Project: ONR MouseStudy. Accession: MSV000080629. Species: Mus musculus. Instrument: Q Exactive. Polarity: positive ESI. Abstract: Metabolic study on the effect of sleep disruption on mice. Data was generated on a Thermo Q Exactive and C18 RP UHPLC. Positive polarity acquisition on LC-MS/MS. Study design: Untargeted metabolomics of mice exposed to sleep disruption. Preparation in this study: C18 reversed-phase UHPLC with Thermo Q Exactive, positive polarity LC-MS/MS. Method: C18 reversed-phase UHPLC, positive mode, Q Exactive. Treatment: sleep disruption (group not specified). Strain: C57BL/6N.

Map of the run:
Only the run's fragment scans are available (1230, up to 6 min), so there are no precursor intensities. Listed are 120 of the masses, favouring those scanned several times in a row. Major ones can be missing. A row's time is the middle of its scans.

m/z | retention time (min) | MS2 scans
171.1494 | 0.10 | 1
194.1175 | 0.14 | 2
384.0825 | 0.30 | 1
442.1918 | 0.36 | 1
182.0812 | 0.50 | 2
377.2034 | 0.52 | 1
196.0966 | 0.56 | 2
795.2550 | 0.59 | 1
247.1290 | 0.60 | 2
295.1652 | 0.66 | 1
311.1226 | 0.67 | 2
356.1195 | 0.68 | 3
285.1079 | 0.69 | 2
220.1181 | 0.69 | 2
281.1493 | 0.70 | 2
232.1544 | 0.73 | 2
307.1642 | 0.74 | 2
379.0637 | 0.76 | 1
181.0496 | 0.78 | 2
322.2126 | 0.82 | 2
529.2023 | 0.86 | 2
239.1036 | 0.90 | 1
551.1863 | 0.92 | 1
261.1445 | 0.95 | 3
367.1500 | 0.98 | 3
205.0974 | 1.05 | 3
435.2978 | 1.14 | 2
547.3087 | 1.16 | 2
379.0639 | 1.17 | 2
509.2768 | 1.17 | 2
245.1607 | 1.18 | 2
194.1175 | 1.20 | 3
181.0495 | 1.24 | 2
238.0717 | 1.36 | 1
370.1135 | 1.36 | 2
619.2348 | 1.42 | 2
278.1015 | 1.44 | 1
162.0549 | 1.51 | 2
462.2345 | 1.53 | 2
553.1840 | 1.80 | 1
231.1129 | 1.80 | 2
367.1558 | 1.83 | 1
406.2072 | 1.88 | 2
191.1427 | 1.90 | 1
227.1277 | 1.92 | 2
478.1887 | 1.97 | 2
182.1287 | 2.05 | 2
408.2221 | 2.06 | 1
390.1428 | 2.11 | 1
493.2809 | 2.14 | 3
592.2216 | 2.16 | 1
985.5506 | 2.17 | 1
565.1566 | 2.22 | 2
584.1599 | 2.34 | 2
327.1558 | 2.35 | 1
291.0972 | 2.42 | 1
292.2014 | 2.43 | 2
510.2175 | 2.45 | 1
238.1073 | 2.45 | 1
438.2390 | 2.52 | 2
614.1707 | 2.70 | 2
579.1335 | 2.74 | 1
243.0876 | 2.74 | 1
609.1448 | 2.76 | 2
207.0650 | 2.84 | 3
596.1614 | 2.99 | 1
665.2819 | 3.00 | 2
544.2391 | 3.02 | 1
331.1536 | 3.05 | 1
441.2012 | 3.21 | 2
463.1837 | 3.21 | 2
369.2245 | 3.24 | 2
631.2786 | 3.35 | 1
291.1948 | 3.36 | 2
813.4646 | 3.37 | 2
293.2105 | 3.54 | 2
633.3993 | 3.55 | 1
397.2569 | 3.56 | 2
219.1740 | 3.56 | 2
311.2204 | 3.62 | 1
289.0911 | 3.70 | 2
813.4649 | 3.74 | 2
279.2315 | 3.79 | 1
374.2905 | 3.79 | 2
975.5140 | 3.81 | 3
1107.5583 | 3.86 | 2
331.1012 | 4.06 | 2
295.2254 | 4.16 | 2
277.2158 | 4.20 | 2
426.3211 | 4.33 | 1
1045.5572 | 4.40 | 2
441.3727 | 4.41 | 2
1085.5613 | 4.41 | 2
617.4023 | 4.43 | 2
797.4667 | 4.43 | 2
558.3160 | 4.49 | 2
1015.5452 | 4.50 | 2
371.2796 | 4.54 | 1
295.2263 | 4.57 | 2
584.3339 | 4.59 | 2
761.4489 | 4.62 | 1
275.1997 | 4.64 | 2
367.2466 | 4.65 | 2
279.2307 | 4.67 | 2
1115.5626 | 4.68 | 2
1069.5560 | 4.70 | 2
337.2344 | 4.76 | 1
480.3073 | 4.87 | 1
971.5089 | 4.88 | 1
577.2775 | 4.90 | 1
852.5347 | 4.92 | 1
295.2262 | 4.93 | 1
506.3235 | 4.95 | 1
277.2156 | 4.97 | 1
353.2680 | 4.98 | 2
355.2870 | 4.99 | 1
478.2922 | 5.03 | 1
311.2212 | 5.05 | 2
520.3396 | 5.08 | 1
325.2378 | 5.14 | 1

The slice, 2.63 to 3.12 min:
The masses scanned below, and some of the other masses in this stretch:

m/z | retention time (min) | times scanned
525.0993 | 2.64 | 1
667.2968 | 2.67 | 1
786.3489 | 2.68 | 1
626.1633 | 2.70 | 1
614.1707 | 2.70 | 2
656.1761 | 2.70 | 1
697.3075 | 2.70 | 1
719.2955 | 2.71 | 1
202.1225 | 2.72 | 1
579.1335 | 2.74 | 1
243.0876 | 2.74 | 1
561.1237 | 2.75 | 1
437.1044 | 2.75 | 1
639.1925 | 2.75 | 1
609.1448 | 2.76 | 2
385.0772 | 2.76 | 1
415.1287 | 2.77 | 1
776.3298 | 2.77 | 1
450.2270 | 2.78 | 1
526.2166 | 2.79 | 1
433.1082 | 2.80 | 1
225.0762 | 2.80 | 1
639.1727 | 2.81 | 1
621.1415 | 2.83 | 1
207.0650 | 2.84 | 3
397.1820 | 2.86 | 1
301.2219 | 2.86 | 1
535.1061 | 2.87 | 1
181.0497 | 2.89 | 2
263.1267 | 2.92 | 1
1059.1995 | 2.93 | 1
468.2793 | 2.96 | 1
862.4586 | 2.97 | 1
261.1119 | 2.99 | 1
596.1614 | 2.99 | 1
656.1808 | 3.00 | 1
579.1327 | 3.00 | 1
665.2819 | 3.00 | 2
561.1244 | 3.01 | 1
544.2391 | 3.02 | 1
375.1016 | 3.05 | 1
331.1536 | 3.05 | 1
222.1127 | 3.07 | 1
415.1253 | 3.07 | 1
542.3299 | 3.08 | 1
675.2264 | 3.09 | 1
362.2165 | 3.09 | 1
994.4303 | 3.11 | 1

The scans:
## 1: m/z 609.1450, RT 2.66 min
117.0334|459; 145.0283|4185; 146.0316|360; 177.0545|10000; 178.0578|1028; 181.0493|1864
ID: Ion formula probably C27H29O16+. Estimated probability 0.73.
Annotated peaks: 181.0493 = C9H9O4+ | 177.0545 = C10H9O3+ | 145.0283 = C9H5O2+ | 117.0334 = C8H5O+

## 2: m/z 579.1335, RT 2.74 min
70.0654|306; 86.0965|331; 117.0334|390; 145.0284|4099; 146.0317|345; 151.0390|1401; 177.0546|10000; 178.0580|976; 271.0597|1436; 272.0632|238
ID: Ion formula probably C26H27O15+. Estimated probability 0.79.
Annotated peaks: 271.0597 = C15H11O5+ | 177.0546 = C10H9O3+ | 151.0390 = C8H7O3+ | 145.0284 = C9H5O2+

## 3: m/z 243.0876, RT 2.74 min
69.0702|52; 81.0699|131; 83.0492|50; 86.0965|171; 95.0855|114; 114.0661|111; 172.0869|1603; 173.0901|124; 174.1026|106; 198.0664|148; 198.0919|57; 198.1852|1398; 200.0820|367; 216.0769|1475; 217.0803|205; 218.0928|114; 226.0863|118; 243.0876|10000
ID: Likely lumichrome, Cc1cc2nc3[nH]c(=O)[nH]c(=O)c3nc2cc1C (C12H10N4O2, [M+H]+). Estimated probability 0.88.
Annotated peaks: 243.0876 = precursor | 216.0769 = C11H10N3O2+ loss of HCN | 200.0820 = C11H10N3O+ loss of HNCO | 198.0664 = C11H8N3O+ loss of CH3NO | 172.0869 = C10H10N3+ loss of C2HNO2
Ranked candidates for C12H10N4O2 [M+H]+: lumichrome, Cc1cc2nc3[nH]c(=O)[nH]c(=O)c3nc2cc1C: 0.88 | something else: 0.12

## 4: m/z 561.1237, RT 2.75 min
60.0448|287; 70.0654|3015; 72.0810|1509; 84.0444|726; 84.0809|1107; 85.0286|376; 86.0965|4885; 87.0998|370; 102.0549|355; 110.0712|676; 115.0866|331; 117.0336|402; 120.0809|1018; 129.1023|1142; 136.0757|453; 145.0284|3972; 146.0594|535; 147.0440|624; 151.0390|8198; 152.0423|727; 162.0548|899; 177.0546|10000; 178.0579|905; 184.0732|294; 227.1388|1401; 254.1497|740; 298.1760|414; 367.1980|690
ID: Small ions: 120.0809 C8H10N+, 86.0965 C5H12N+, 84.0809 C5H10N+, 84.0444 C4H6NO+, 72.0810 C4H10N+, 70.0654 C4H8N+. Formula: undetermined. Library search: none.

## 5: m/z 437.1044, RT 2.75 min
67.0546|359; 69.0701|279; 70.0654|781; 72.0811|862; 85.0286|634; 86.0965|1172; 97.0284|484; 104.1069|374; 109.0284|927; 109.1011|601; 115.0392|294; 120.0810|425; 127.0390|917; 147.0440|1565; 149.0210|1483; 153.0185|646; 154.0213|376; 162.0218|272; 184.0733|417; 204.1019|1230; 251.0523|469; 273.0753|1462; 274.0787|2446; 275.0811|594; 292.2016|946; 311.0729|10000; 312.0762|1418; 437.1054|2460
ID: Small ions: 109.1011 C8H13+, 86.0965 C5H12N+, 85.0286 C4H5O2+, 72.0811 C4H10N+, 70.0654 C4H8N+. Candidate ion formulas, none certain: C16H25N2O8S2+, score 0.11. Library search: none.

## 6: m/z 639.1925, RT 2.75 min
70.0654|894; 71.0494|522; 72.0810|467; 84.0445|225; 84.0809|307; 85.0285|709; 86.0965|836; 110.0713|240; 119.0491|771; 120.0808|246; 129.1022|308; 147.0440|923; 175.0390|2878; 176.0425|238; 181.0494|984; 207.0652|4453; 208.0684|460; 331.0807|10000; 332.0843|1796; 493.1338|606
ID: Likely formula C29H34O16 ([M+H]+, ion C29H35O16+). Estimated probability 0.74. Likely class: Flavonoids.
Annotated peaks: 493.1338 = C23H25O12+ loss of C6H10O4 | 331.0807 = C17H15O7+ | 207.0652 = C11H11O4+ | 181.0494 = C9H9O4+ | 175.0390 = C10H7O3+ | 147.0440 = C9H7O2+ | 119.0491 = C8H7O+ | 85.0285 = C4H5O2+ | 71.0494 = C4H7O+

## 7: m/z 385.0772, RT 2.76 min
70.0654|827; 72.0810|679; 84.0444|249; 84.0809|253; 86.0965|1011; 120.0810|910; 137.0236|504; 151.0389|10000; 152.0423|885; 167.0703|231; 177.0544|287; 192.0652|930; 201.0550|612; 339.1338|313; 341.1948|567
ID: Small ions: 120.0810 C8H10N+, 86.0965 C5H12N+, 72.0810 C4H10N+, 70.0654 C4H8N+. Candidate ion formulas, none certain: C20H18ClN2O2S+, score 0.20. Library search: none.

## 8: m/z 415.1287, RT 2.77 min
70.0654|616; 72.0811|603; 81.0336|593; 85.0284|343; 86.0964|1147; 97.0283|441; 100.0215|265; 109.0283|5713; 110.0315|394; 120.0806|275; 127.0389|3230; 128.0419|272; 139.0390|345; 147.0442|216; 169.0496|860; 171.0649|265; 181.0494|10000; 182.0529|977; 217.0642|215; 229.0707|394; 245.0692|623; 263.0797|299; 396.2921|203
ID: Small ions: 86.0964 C5H12N+, 72.0811 C4H10N+, 70.0654 C4H8N+. Formula: undetermined. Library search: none.

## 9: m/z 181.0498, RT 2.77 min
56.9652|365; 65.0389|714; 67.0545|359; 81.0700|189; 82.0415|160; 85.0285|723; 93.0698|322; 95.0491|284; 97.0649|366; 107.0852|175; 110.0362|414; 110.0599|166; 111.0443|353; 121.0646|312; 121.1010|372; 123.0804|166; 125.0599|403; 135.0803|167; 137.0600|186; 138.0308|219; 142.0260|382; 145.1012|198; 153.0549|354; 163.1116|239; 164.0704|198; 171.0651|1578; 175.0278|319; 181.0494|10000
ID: Tentatively Syringic acid, COc1cc(C(=O)O)cc(OC)c1O (C9H10O5, [M+H-H2O]+). Estimated probability 0.55.
Annotated peaks: 181.0494 = precursor | 153.0549 = C8H9O3+ loss of CO | 142.0260 = C6H6O4+• | 138.0308 = C7H6O3+• | 137.0600 = C8H9O2+ loss of CO2 | 125.0599 = C7H9O2+ loss of C2O2 | 111.0443 = C6H7O2+ loss of C3H2O2 | 110.0362 = C6H6O2+• | 97.0649 = C6H9O+ loss of C3O3 | 95.0491 = C6H7O+ loss of C3H2O3 | 93.0698 = C7H9+ loss of C2O4 | 85.0285 = C4H5O2+ loss of C5H4O2 | 81.0700 = C6H9+ loss of C3O4 | 67.0545 = C5H7+ loss of C4H2O4 | 65.0389 = C5H5+ loss of C4H4O4
Ranked candidates for C9H10O5 [M+H-H2O]+: Syringic acid, COc1cc(C(=O)O)cc(OC)c1O: 0.55 | 3-Hydroxy-4,5-dimethoxybenzoic acid, COc1cc(C(=O)O)cc(O)c1OC: 0.05 | something else: 0.40

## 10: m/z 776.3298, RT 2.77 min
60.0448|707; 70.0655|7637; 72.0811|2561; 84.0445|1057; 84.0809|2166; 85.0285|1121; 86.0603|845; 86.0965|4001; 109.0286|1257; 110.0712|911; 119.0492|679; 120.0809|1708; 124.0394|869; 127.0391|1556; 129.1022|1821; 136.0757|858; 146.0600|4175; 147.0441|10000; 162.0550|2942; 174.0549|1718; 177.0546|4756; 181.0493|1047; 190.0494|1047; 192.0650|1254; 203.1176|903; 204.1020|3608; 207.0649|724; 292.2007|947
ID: Small ions: 120.0809 C8H10N+, 109.0286 C6H5O2+, 86.0965 C5H12N+, 86.0603 C4H8NO+, 85.0285 C4H5O2+, 84.0809 C5H10N+, 84.0445 C4H6NO+, 72.0811 C4H10N+, 70.0655 C4H8N+, 60.0448 C2H6NO+. Formula: undetermined. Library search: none.

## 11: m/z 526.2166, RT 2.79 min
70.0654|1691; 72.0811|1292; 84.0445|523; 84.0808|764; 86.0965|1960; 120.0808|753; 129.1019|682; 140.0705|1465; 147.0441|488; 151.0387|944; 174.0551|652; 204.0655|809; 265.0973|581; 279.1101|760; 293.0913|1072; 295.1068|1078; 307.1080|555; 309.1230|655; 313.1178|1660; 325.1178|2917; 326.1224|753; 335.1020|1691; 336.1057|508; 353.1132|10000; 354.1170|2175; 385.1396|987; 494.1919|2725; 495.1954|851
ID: Ion formula probably C27H32N3O8+. Estimated probability 0.66.
Annotated peaks: 494.1919 = C26H28N3O7+ loss of CH4O | 385.1396 = C20H21N2O6+ loss of C7H11NO2 | 353.1132 = C19H17N2O5+ loss of C8H15NO3 | 335.1020 = C19H15N2O4+ loss of C8H17NO4 | 325.1178 = C18H17N2O4+ | 313.1178 = C17H17N2O4+ | 309.1230 = C18H17N2O3+ | 307.1080 = C18H15N2O3+ | 295.1068 = C17H15N2O3+ | 293.0913 = C17H13N2O3+ | 265.0973 = C16H13N2O2+ | 204.0655 = C11H10NO3+ | 174.0551 = C10H8NO2+ | 151.0387 = C8H7O3+ | 147.0441 = C9H7O2+ | 140.0705 = C7H10NO2+ | 129.1019 = C6H13N2O+ | 120.0808 = C8H10N+ | 86.0965 = C5H12N+ | 84.0808 = C5H10N+ | 84.0445 = C4H6NO+ | 72.0811 = C4H10N+ | 70.0654 = C4H8N+

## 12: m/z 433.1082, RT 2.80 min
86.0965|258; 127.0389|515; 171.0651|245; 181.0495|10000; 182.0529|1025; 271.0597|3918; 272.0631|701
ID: Candidate ion formulas, none certain: C16H21N2O12+, score 0.38. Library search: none.

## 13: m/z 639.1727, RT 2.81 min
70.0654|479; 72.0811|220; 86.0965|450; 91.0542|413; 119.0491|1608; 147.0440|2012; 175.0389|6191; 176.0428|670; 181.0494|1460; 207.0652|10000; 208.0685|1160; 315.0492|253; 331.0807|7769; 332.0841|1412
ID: Ion formula probably C32H31O14+. This spectrum alone may not be enough to confirm it. Estimated probability 0.57.
Annotated peaks: 331.0807 = C17H15O7+ | 207.0652 = C11H11O4+ | 181.0494 = C9H9O4+ | 175.0389 = C10H7O3+ | 147.0440 = C9H7O2+ | 119.0491 = C8H7O+ | 91.0542 = C7H7+

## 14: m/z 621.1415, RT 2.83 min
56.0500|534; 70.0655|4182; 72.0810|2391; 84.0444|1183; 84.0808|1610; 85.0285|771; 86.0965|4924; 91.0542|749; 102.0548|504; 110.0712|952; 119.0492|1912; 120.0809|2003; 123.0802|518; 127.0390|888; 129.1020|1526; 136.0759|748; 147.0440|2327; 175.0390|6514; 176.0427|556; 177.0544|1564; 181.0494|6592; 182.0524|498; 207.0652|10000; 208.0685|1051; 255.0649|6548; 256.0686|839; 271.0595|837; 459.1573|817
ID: Small ions: 136.0759 C8H10NO+, 120.0809 C8H10N+, 102.0548 C4H8NO2+, 91.0542 C7H7+, 86.0965 C5H12N+, 85.0285 C4H5O2+, 84.0808 C5H10N+, 84.0444 C4H6NO+, 72.0810 C4H10N+, 70.0655 C4H8N+, 56.0500 C3H6N+. Candidate ion formulas, none certain: C23H29N2O18+, score 0.09. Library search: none.

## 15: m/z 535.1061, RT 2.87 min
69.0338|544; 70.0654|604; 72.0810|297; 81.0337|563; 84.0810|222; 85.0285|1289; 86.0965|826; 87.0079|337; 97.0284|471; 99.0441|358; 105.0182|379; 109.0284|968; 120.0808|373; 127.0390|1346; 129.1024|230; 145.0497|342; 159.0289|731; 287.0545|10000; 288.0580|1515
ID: Likely UNII-Y21Y84KXUM, O=C(O)CC(=O)OCC1OC(Oc2c(-c3ccc(O)cc3)oc3cc(O)cc(O)c3c2=O)C(O)C(O)C1O or a close isomer (C24H22O14, [M+H]+). Estimated probability 0.74.
Annotated peaks: 287.0545 = C15H11O6+ | 159.0289 = C6H7O5+ | 127.0390 = C6H7O3+ | 109.0284 = C6H5O2+ | 97.0284 = C5H5O2+ | 85.0285 = C4H5O2+ | 81.0337 = C5H5O+ | 69.0338 = C4H5O+

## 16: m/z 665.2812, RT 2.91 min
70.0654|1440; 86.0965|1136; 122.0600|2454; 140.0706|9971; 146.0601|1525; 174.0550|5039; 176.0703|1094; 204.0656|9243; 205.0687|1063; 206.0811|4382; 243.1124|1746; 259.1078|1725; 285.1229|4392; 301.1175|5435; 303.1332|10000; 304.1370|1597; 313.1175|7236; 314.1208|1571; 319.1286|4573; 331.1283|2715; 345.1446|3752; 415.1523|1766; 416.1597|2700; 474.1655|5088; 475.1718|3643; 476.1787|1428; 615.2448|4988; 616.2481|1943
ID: Likely formula C34H40N4O10 ([M+H]+, ion C34H41N4O10+). Estimated probability 0.79.
Annotated peaks: 615.2448 = C33H35N4O8+ | 475.1718 = C23H27N2O9+ loss of C11H14N2O | 474.1655 = C26H24N3O6+ loss of C8H17NO4 | 416.1597 = C24H22N3O4+ | 345.1446 = C18H21N2O5+ | 331.1283 = C17H19N2O5+ | 319.1286 = C16H19N2O5+ | 313.1175 = C17H17N2O4+ | 303.1332 = C16H19N2O4+ | 301.1175 = C16H17N2O4+ | 285.1229 = C16H17N2O3+ | 259.1078 = C14H15N2O3+ | 243.1124 = C14H15N2O2+ | 206.0811 = C11H12NO3+ | 204.0656 = C11H10NO3+ | 176.0703 = C10H10NO2+ | 174.0550 = C10H8NO2+ | 146.0601 = C9H8NO+ | 140.0706 = C7H10NO2+ | 122.0600 = C7H8NO+ | 86.0965 = C5H12N+ | 70.0654 = C4H8N+

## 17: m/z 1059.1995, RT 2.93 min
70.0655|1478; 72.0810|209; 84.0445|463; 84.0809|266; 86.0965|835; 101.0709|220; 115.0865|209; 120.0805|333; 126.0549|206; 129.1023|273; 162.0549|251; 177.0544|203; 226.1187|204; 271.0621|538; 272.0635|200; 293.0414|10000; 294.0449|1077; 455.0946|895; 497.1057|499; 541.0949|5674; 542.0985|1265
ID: Small ions: 86.0965 C5H12N+, 70.0655 C4H8N+. Formula: undetermined. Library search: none.

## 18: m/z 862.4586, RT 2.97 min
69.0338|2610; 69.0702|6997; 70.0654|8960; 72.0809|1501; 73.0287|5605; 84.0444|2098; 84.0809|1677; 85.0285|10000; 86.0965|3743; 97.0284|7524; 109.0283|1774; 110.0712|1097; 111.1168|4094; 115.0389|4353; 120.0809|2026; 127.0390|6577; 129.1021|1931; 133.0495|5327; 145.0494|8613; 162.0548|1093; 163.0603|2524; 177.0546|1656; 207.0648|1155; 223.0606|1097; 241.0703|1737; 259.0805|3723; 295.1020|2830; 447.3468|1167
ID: Ion formula probably C38H72NO20+. Estimated probability 0.54.
Annotated peaks: 447.3468 = C28H47O4+ | 295.1020 = C11H19O9+ | 259.0805 = C11H15O7+ | 241.0703 = C11H13O6+ | 223.0606 = C11H11O5+ | 207.0648 = C11H11O4+ | 177.0546 = C10H9O3+ | 163.0603 = C6H11O5+ | 162.0548 = C9H8NO2+ | 145.0494 = C6H9O4+ | 133.0495 = C5H9O4+ | 127.0390 = C6H7O3+ | 115.0389 = C5H7O3+ | 111.1168 = C8H15+ | 109.0283 = C6H5O2+ | 97.0284 = C5H5O2+ | 85.0285 = C4H5O2+ | 73.0287 = C3H5O2+ | 69.0702 = C5H9+ | 69.0338 = C4H5O+

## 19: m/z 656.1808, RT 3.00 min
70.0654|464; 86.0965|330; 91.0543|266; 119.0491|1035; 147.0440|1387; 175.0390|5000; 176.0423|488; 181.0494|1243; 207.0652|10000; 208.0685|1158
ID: Likely formula C28H30O17 ([M+NH4]+, ion C28H34NO17+). Estimated probability 0.75.
Annotated peaks: 207.0652 = C11H11O4+ | 181.0494 = C9H9O4+ | 175.0390 = C10H7O3+ | 147.0440 = C9H7O2+ | 119.0491 = C8H7O+

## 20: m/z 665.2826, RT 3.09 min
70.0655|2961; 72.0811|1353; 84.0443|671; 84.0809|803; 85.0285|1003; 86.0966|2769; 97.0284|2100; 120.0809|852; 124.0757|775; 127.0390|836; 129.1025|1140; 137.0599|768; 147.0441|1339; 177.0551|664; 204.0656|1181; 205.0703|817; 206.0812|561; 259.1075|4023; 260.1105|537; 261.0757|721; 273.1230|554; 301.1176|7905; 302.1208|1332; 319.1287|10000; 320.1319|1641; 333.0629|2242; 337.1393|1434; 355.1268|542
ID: Ion formula probably C34H41N4O10+. Estimated probability 0.72.
Annotated peaks: 337.1393 = C16H21N2O6+ | 333.0629 = C17H9N4O4+ | 319.1287 = C16H19N2O5+ | 301.1176 = C16H17N2O4+ | 273.1230 = C15H17N2O3+ | 259.1075 = C14H15N2O3+ | 206.0812 = C11H12NO3+ | 205.0703 = C8H13O6+ | 204.0656 = C11H10NO3+ | 177.0551 = C10H9O3+ | 147.0441 = C9H7O2+ | 137.0599 = C8H9O2+ | 129.1025 = C6H13N2O+ | 127.0390 = C6H7O3+ | 124.0757 = C7H10NO+ | 120.0809 = C8H10N+ | 97.0284 = C5H5O2+ | 86.0966 = C5H12N+ | 85.0285 = C4H5O2+ | 84.0809 = C5H10N+ | 84.0443 = C4H6NO+ | 72.0811 = C4H10N+ | 70.0655 = C4H8N+

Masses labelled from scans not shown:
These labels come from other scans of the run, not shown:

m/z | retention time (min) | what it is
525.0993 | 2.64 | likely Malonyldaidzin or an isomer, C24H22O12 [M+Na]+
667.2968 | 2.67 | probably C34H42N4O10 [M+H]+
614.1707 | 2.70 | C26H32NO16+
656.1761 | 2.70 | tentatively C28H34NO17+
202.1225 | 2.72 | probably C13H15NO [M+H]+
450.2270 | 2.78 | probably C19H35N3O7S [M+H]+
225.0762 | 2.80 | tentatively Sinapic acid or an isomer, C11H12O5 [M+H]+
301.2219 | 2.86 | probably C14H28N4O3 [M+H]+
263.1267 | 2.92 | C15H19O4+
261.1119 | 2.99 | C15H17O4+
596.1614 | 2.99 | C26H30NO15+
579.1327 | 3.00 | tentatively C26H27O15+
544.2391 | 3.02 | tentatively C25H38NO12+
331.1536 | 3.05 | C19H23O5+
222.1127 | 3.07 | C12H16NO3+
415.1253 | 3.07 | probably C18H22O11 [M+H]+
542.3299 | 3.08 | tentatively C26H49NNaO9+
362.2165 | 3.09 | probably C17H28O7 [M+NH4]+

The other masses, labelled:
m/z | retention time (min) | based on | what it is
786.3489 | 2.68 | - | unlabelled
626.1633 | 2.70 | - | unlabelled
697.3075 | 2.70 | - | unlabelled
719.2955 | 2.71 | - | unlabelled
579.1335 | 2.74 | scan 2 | tentatively C26H27O15+
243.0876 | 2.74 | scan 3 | likely lumichrome, C12H10N4O2 [M+H]+
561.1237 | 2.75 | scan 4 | unlabelled
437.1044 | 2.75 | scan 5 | unlabelled
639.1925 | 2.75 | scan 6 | probably C29H34O16 [M+H]+
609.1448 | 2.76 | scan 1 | tentatively C27H29O16+
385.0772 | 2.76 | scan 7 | unlabelled
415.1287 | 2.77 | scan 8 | unlabelled
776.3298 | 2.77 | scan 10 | unlabelled
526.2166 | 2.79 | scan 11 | tentatively C27H32N3O8+
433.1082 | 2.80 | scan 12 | unlabelled
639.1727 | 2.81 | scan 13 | tentatively C32H31O14+
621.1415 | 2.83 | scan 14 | unlabelled
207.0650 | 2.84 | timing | probably [M+H-H2O]+ of the molecule that gives 225.0762 (tentatively Sinapic acid or an isomer)
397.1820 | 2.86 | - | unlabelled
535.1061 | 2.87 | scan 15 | likely UNII-Y21Y84KXUM or an isomer, C24H22O14 [M+H]+
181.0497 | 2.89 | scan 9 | tentatively Syringic acid, C9H10O5 [M+H-H2O]+
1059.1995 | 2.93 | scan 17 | unlabelled
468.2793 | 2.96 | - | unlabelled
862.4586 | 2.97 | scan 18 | tentatively C38H72NO20+
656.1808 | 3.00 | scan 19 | probably C28H30O17 [M+NH4]+
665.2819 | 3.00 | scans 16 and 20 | probably C34H40N4O10 [M+H]+
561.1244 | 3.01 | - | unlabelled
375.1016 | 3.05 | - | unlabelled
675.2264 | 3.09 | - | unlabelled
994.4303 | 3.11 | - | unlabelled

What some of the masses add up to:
- At 2.80 min, 2 masses probably come from one molecule, tentatively Sinapic acid or an isomer (C11H12O5): 225.0762 [M+H]+ and 207.0650 [M+H-H2O]+.